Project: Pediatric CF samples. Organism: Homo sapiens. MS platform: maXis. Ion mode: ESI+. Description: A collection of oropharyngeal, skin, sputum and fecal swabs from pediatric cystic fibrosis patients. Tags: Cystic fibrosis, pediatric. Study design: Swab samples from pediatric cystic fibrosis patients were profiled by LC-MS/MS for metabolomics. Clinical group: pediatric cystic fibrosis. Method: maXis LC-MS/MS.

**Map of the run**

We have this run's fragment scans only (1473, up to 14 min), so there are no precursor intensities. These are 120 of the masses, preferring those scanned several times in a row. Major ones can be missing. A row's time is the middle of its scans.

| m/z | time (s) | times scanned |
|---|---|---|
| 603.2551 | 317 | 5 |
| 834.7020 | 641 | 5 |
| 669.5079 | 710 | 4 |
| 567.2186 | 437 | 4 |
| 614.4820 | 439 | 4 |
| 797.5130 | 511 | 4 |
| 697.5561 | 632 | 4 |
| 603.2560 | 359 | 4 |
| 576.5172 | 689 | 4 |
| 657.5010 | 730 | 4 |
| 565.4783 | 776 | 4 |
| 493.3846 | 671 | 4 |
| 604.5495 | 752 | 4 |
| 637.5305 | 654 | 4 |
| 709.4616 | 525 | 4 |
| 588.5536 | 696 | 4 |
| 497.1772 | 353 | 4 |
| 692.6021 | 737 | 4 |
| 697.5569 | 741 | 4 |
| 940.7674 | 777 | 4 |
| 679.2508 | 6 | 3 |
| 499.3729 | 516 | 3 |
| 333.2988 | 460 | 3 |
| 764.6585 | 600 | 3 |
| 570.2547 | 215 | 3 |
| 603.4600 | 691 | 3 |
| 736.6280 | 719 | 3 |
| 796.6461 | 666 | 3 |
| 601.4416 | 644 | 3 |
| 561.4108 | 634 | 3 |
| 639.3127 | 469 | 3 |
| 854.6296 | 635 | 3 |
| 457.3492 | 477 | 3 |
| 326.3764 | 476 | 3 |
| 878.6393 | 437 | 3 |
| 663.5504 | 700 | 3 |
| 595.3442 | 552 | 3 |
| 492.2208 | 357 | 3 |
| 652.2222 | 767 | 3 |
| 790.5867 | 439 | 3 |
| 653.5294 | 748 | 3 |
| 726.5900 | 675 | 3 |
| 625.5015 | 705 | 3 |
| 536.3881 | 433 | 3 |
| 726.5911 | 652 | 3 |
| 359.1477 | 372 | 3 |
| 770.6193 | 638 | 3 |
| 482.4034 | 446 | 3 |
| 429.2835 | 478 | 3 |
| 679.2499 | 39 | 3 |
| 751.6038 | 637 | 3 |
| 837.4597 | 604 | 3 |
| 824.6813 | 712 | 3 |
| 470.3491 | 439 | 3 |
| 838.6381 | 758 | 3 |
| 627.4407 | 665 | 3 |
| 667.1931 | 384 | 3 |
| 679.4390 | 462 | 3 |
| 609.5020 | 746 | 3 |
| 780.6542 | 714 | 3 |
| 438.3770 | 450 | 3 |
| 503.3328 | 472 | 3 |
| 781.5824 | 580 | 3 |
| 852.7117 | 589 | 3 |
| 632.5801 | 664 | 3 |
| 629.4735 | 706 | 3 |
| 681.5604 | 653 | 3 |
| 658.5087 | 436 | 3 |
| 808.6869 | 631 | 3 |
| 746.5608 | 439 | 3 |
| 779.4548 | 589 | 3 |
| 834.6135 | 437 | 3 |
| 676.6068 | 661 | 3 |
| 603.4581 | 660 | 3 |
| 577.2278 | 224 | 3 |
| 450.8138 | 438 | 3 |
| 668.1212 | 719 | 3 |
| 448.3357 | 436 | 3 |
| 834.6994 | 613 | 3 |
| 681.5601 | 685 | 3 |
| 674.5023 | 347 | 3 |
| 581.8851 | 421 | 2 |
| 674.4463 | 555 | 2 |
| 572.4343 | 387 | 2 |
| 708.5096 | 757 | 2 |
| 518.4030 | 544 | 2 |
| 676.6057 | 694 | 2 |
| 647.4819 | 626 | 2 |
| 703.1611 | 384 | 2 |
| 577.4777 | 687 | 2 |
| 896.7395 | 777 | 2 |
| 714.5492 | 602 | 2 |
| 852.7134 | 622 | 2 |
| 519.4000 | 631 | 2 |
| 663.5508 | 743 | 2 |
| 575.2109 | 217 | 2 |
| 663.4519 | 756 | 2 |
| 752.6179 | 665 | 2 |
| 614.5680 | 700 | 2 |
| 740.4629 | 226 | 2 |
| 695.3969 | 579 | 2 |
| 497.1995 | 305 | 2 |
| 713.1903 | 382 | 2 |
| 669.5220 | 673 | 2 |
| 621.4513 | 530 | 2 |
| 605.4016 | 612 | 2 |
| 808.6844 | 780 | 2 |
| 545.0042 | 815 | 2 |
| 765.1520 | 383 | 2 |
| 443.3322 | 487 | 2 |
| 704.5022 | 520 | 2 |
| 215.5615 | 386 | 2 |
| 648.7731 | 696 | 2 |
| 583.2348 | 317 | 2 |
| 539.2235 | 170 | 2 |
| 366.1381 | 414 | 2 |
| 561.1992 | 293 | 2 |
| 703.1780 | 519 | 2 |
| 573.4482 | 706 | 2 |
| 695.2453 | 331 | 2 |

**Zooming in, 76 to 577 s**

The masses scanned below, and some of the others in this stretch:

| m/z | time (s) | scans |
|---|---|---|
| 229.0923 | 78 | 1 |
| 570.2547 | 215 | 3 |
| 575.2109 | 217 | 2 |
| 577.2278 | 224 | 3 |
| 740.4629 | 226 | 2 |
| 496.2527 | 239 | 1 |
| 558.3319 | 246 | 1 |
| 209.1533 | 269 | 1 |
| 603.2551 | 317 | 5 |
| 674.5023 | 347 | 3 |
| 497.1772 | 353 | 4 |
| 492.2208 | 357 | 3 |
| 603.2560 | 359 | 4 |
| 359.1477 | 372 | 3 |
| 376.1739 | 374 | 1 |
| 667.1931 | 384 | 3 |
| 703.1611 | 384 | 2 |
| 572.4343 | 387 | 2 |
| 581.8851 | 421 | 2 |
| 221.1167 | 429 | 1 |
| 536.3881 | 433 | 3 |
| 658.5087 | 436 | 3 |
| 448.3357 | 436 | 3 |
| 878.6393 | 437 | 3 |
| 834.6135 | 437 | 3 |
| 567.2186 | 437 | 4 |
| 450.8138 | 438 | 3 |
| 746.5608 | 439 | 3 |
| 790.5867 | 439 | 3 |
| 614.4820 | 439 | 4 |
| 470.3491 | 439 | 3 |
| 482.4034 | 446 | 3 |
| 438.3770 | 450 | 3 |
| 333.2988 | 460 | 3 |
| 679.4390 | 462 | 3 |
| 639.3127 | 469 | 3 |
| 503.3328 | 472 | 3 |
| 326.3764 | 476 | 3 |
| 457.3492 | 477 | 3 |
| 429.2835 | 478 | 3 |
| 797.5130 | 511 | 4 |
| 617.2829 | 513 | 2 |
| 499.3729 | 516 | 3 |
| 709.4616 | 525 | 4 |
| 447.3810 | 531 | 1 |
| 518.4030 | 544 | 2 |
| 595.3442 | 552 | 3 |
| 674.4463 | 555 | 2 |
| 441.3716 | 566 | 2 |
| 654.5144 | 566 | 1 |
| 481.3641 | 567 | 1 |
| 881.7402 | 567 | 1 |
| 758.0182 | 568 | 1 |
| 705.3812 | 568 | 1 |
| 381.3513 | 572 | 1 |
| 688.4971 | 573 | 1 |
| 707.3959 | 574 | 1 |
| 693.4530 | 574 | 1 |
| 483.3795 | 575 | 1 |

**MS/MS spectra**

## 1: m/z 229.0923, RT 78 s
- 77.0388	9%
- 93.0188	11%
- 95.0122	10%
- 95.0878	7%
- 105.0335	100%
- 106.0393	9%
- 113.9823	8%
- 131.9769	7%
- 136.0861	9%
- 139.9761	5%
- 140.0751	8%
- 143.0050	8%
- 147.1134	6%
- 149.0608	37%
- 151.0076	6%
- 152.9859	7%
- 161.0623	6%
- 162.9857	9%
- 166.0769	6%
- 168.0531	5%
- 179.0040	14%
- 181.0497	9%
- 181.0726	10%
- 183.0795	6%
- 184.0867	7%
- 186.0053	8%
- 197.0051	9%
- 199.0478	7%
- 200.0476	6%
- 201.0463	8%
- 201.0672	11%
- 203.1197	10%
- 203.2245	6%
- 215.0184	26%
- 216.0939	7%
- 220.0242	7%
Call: By mass alone: 95.0122 C5H3O2+.

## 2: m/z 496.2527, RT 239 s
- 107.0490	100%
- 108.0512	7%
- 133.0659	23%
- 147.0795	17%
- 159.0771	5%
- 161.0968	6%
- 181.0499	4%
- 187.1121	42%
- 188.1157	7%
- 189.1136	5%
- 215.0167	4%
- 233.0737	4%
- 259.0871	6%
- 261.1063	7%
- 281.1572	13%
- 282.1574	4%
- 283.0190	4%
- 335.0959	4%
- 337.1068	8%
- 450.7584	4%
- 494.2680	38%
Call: Composition C25H38NO9+; not identified further. Another ion of the same compound would help confirm this. Estimated probability 0.98.
Peak assignments: m/z 281.1572 C12H25O7+ | m/z 187.1121 C13H15O+ | m/z 181.0499 C9H9O4+ | m/z 147.0795 C10H11O+ | m/z 107.0490 C7H7O+

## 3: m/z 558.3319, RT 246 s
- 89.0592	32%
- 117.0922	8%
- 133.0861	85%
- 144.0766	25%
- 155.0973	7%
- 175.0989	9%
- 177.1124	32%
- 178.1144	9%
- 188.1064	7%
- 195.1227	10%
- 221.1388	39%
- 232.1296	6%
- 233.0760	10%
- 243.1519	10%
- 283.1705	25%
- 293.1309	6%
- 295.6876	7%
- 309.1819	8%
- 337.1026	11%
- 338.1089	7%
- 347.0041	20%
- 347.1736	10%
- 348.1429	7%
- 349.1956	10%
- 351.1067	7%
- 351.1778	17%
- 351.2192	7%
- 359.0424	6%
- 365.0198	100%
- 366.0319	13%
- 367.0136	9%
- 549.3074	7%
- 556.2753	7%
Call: By mass alone: 133.0861 C6H13O3+, 89.0592 C4H9O2+. Possible markers: 133.0861 (polyethylene glycol unit), 89.0592 (polyethylene glycol unit).

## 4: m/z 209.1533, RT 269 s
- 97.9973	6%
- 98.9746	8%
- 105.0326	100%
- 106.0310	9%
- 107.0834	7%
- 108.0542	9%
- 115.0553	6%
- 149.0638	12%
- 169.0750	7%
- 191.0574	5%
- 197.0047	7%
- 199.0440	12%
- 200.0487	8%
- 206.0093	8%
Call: Composition C13H21O2+; not identified further. Estimated probability 0.92.
Peak assignments: m/z 105.0326 C7H5O+
Possible structures for C13H20O2 [M+H]+ (probability): CC(=O)C=CC12OC1(C)CCCC2(C)C 0.10 | other 0.90

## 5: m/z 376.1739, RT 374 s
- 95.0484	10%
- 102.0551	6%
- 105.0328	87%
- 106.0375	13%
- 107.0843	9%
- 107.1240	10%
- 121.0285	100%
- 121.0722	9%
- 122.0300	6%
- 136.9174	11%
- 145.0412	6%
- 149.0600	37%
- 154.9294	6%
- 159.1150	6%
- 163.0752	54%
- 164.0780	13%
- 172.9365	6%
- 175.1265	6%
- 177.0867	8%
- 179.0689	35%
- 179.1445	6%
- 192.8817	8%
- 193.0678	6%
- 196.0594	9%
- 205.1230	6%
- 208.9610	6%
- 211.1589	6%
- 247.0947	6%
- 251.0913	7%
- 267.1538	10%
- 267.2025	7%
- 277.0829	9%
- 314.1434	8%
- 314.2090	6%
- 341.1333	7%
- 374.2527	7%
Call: Composition C20H26NO6+; not identified further. Estimated probability 0.99.
Peak assignments: m/z 251.0913 C13H15O5+ | m/z 247.0947 C14H15O4+ | m/z 196.0594 C9H10NO4+ | m/z 179.0689 C10H11O3+ | m/z 163.0752 C10H11O2+ | m/z 149.0600 C9H9O2+ | m/z 121.0285 C7H5O2+ | m/z 107.0843 C8H11+ | m/z 105.0328 C7H5O+ | m/z 102.0551 C4H8NO2+ | m/z 95.0484 C6H7O+

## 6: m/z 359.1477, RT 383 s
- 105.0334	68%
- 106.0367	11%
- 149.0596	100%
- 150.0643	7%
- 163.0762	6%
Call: Likely Triethylene glycol dibenzoate, O=C(OCCOCCOCCOC(=O)c1ccccc1)c1ccccc1 (C20H22O6, [M+H]+). Estimated probability 0.88.
Peak assignments: m/z 149.0596 C9H9O2+ (piece *CCOC(=O)c1ccccc1) | m/z 105.0334 C7H5O+ benzoyl
Possible structures for C20H22O6 [M+H]+ (probability): Triethylene glycol dibenzoate, O=C(OCCOCCOCCOC(=O)c1ccccc1)c1ccccc1 0.88 | other 0.12

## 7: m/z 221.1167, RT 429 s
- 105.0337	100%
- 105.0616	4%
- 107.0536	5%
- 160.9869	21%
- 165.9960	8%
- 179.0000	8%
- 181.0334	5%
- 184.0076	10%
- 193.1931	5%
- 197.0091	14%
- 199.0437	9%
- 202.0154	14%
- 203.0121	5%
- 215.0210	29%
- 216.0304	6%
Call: Ion C13H17O3+, likely [M+H]+ of C13H16O3; structure open. Estimated probability 0.90.
Peak assignments: m/z 105.0337 C7H5O+

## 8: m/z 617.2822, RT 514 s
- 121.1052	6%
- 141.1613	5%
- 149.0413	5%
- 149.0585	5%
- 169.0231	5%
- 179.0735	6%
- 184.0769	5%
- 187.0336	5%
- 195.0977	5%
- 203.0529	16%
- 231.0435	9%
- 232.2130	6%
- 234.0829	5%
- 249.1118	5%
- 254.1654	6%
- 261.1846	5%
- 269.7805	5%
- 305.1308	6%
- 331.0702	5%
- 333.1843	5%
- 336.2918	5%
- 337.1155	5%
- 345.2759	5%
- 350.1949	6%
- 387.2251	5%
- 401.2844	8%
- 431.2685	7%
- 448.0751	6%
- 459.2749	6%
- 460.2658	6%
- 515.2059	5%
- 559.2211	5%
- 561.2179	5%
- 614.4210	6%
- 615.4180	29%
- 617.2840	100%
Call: Losses from the precursor: C4H8 to 561.2179. By mass alone: 169.0231 C6H5N2O4+.

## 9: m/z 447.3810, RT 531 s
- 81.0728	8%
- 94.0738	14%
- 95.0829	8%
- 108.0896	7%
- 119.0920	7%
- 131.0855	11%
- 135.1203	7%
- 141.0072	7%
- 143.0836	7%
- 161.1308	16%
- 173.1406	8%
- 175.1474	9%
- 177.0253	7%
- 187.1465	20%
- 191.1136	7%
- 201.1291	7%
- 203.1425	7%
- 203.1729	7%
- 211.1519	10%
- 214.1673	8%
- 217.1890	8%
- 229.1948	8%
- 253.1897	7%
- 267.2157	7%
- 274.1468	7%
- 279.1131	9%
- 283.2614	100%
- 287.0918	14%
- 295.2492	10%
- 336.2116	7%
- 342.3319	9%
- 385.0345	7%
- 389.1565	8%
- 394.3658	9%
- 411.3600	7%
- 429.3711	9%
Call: Composition C29H51O3+; not identified further. Estimated probability 0.96.
Peak assignments: m/z 429.3711 C29H49O2+ loss of H2O | m/z 411.3600 C29H47O+ loss of 2 H2O | m/z 283.2614 C18H35O2+ | m/z 229.1948 C17H25+ | m/z 203.1425 C14H19O+ | m/z 175.1474 C13H19+ | m/z 131.0855 C10H11+

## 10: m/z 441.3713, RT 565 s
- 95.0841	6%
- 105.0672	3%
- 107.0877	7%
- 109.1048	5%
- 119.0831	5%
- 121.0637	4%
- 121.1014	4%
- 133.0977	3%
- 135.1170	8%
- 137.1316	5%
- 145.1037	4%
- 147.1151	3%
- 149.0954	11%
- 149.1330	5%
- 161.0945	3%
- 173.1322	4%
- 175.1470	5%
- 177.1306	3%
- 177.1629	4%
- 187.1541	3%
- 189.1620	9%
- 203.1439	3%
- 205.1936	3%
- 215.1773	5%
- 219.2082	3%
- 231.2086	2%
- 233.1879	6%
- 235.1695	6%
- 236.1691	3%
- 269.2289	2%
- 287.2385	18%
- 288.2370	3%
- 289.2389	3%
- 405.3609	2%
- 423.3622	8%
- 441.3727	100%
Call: Composition C30H49O2+; not identified further. A better scan would help confirm this.

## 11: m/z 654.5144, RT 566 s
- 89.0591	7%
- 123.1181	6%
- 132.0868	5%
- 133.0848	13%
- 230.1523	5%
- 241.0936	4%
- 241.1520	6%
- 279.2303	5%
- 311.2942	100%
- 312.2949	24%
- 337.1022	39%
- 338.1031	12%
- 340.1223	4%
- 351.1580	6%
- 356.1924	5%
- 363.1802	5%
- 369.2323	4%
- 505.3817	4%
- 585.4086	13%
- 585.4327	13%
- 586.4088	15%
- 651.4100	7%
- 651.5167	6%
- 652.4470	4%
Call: Ion C34H72NO10+, likely [M+NH4]+ of C34H68O10; structure open.

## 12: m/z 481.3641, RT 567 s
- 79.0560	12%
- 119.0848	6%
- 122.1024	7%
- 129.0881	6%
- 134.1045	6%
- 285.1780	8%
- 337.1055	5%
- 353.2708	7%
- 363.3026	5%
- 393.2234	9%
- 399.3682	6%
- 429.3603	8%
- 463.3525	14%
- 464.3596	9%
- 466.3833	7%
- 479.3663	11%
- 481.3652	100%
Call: Tentative composition C30H50NaO3+. Another ion of the same compound would help confirm this.

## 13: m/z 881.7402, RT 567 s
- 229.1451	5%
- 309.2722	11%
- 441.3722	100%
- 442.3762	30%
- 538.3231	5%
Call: Tentative composition C60H97O4+. A better scan would help confirm this. Estimated probability 0.80.
Peak assignments: m/z 441.3722 C30H49O2+

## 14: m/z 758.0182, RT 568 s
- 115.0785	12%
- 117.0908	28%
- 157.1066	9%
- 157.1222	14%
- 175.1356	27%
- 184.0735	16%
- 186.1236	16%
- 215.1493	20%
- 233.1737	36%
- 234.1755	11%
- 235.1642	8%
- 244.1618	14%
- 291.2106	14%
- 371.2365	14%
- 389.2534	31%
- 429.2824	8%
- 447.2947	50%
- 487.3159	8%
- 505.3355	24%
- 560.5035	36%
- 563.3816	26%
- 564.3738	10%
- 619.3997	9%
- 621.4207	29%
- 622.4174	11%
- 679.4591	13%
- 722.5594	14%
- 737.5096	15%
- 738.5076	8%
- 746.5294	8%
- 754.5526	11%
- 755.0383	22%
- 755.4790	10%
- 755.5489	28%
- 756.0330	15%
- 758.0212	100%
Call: By mass alone: 157.1222 C9H17O2+, 117.0908 C6H13O2+.

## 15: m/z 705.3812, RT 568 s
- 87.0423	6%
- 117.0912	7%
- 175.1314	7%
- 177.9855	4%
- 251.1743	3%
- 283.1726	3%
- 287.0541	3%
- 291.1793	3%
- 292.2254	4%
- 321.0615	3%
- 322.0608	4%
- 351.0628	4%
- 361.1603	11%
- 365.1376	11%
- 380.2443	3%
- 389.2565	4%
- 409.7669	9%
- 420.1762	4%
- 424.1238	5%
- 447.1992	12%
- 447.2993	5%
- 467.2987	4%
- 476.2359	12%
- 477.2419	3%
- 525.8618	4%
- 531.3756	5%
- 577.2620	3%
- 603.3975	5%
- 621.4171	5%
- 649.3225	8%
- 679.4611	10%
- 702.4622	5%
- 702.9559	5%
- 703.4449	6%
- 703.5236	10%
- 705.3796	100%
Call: Tentative composition C36H58NaO12+. A better scan would help confirm this.

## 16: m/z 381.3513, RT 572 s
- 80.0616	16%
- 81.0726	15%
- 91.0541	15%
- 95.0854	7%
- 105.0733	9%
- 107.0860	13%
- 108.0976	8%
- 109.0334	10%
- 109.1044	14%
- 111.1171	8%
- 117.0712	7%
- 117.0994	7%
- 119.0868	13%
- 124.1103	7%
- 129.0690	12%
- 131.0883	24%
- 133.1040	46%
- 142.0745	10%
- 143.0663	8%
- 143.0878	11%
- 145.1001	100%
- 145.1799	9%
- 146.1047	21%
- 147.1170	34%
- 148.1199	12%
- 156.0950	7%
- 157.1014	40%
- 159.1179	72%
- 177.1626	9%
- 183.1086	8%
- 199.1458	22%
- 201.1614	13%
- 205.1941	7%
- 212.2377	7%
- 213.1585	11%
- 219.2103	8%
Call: By mass alone: 157.1014 C12H13+, 147.1170 C11H15+, 145.1001 C11H13+, 129.0690 C10H9+, 111.1171 C8H15+, 107.0860 C8H11+, 95.0854 C7H11+, 91.0541 C7H7+.

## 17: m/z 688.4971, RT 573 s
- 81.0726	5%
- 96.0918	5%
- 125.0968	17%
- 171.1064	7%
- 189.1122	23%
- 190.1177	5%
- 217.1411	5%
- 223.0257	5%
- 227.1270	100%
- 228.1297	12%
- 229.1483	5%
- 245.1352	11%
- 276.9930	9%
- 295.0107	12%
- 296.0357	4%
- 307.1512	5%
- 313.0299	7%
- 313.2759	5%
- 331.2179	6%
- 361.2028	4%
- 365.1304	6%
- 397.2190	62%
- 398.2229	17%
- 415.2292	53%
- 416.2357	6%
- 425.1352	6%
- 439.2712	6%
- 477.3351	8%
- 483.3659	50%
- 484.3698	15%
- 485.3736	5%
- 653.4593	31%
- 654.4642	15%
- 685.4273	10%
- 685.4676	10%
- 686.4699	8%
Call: Tentative composition C37H70NO10+.
Peak assignments: m/z 653.4593 C37H65O9+ loss of H2O + NH3 | m/z 483.3659 C28H51O6+ | m/z 415.2292 C21H35O8+ | m/z 227.1270 C12H19O4+ | m/z 189.1122 C9H17O4+

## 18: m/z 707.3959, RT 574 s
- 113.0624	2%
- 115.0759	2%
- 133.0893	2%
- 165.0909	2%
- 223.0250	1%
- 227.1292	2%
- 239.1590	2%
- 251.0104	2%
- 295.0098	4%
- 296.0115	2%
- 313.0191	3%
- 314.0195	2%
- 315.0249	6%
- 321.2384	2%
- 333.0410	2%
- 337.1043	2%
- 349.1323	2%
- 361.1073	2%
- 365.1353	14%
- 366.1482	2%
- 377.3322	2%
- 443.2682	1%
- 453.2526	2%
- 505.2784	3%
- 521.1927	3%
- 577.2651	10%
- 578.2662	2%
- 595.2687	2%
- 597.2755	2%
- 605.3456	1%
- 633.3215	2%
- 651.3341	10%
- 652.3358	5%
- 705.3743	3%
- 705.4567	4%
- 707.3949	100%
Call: Tentative composition C36H60NaO12+. Estimated probability 0.58.
Peak assignments: m/z 707.3949 C36H60NaO12+ precursor | m/z 651.3341 C32H52NaO12+ loss of C4H8 | m/z 633.3215 C32H50NaO11+ loss of C4H10O | m/z 595.2687 C28H44NaO12+ | m/z 361.1073 C22H17O5+ | m/z 349.1323 C11H25O12+ | m/z 333.0410 C10H14NaO11+ | m/z 321.2384 C18H34NaO3+ | m/z 313.0191 C12H9O10+ | m/z 165.0909 C10H13O2+ | m/z 115.0759 C6H11O2+

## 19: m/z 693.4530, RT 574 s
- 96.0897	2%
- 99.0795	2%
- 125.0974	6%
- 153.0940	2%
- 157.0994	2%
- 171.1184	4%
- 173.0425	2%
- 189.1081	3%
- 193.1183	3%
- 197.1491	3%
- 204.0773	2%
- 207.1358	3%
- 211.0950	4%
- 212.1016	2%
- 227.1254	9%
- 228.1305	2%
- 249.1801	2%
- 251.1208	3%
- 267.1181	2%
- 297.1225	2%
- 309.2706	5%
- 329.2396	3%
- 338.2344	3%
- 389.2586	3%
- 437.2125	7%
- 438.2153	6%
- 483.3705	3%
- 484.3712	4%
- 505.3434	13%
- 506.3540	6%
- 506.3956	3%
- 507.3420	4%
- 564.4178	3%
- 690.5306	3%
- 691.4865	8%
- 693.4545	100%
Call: Tentative composition C37H66NaO10+. Another ion of the same compound would help confirm this.

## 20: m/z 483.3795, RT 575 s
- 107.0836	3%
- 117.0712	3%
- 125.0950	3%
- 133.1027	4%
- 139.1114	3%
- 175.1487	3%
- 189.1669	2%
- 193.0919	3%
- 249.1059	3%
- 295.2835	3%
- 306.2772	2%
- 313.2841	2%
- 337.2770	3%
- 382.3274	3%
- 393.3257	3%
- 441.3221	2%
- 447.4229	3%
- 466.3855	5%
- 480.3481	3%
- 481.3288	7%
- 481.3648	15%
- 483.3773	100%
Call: Tentative composition C30H52NaO3+.

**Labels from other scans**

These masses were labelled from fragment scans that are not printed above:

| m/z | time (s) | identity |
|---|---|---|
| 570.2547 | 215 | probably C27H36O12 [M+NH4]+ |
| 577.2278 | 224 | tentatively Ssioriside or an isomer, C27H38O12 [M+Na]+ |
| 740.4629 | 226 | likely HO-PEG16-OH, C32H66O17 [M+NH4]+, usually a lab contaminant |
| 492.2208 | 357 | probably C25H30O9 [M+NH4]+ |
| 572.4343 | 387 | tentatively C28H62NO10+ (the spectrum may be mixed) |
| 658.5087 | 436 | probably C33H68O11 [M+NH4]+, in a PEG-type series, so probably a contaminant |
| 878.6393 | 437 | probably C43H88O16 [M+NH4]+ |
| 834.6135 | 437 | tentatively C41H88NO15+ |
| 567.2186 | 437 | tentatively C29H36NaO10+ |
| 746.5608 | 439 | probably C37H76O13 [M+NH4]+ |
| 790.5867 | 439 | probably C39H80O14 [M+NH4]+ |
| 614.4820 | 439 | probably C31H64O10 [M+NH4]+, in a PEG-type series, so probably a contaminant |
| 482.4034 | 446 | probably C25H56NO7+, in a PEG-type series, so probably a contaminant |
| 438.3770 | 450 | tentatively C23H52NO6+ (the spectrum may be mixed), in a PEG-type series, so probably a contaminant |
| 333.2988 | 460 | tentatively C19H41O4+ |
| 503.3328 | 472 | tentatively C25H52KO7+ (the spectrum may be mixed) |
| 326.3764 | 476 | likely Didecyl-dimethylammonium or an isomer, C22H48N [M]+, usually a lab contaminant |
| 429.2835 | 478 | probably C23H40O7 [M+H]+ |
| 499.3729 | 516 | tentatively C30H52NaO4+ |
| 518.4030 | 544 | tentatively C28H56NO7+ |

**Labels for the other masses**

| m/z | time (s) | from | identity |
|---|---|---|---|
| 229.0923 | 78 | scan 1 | unknown |
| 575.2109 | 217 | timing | probably [M+Na]+ of the molecule that gives 570.2547 (C27H36O12) |
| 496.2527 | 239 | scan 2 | probably C25H38NO9+ |
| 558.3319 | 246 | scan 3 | unknown |
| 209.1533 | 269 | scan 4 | C13H21O2+ |
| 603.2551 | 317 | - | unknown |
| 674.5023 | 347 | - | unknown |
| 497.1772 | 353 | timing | probably [M+Na]+ of the molecule that gives 492.2208 (C25H30O9) |
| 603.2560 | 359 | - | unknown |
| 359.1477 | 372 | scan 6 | likely Triethylene glycol dibenzoate, C20H22O6 [M+H]+, usually a lab contaminant |
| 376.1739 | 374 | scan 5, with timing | probably [M+NH4]+ of the molecule that gives 359.1477 (likely Triethylene glycol dibenzoate), usually a lab contaminant |
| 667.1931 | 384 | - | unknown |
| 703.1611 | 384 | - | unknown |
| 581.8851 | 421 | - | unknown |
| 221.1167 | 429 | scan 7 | probably C13H16O3 [M+H]+ |
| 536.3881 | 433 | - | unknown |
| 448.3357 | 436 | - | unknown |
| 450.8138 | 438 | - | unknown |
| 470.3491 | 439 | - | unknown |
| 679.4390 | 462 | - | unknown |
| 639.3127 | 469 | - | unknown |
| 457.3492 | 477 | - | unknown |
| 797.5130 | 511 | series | likely an ethoxylated polymer, in a series 44.026 Da apart in neutral mass |
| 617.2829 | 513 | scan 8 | unknown |
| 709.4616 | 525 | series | likely an ethoxylated polymer, in a series 44.026 Da apart in neutral mass |
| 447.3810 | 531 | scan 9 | C29H51O3+ |
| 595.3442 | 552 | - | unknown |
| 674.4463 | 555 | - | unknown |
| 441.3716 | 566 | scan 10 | probably C30H49O2+ |
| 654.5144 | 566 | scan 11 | probably C34H68O10 [M+NH4]+ |
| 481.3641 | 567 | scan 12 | tentatively C30H50NaO3+ |
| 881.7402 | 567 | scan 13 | tentatively C60H97O4+ |
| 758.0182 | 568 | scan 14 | unknown |
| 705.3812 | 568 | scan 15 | tentatively C36H58NaO12+ |
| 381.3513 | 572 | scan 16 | unknown |
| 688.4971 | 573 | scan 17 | tentatively C37H70NO10+ |
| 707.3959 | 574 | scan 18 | tentatively C36H60NaO12+ |
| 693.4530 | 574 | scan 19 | tentatively C37H66NaO10+ |
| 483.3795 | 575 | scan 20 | tentatively C30H52NaO3+ |

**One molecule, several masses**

- At 215 s, 2 masses probably come from one molecule, C27H36O12: 570.2547 [M+NH4]+ and 575.2109 [M+Na]+.
- At 357 s, 2 masses probably come from one molecule, C25H30O9: 492.2208 [M+NH4]+ and 497.1772 [M+Na]+.
- At 372 s, 2 masses probably come from one molecule, likely Triethylene glycol dibenzoate (C20H22O6), usually a lab contaminant: 359.1477 [M+H]+ and 376.1739 [M+NH4]+.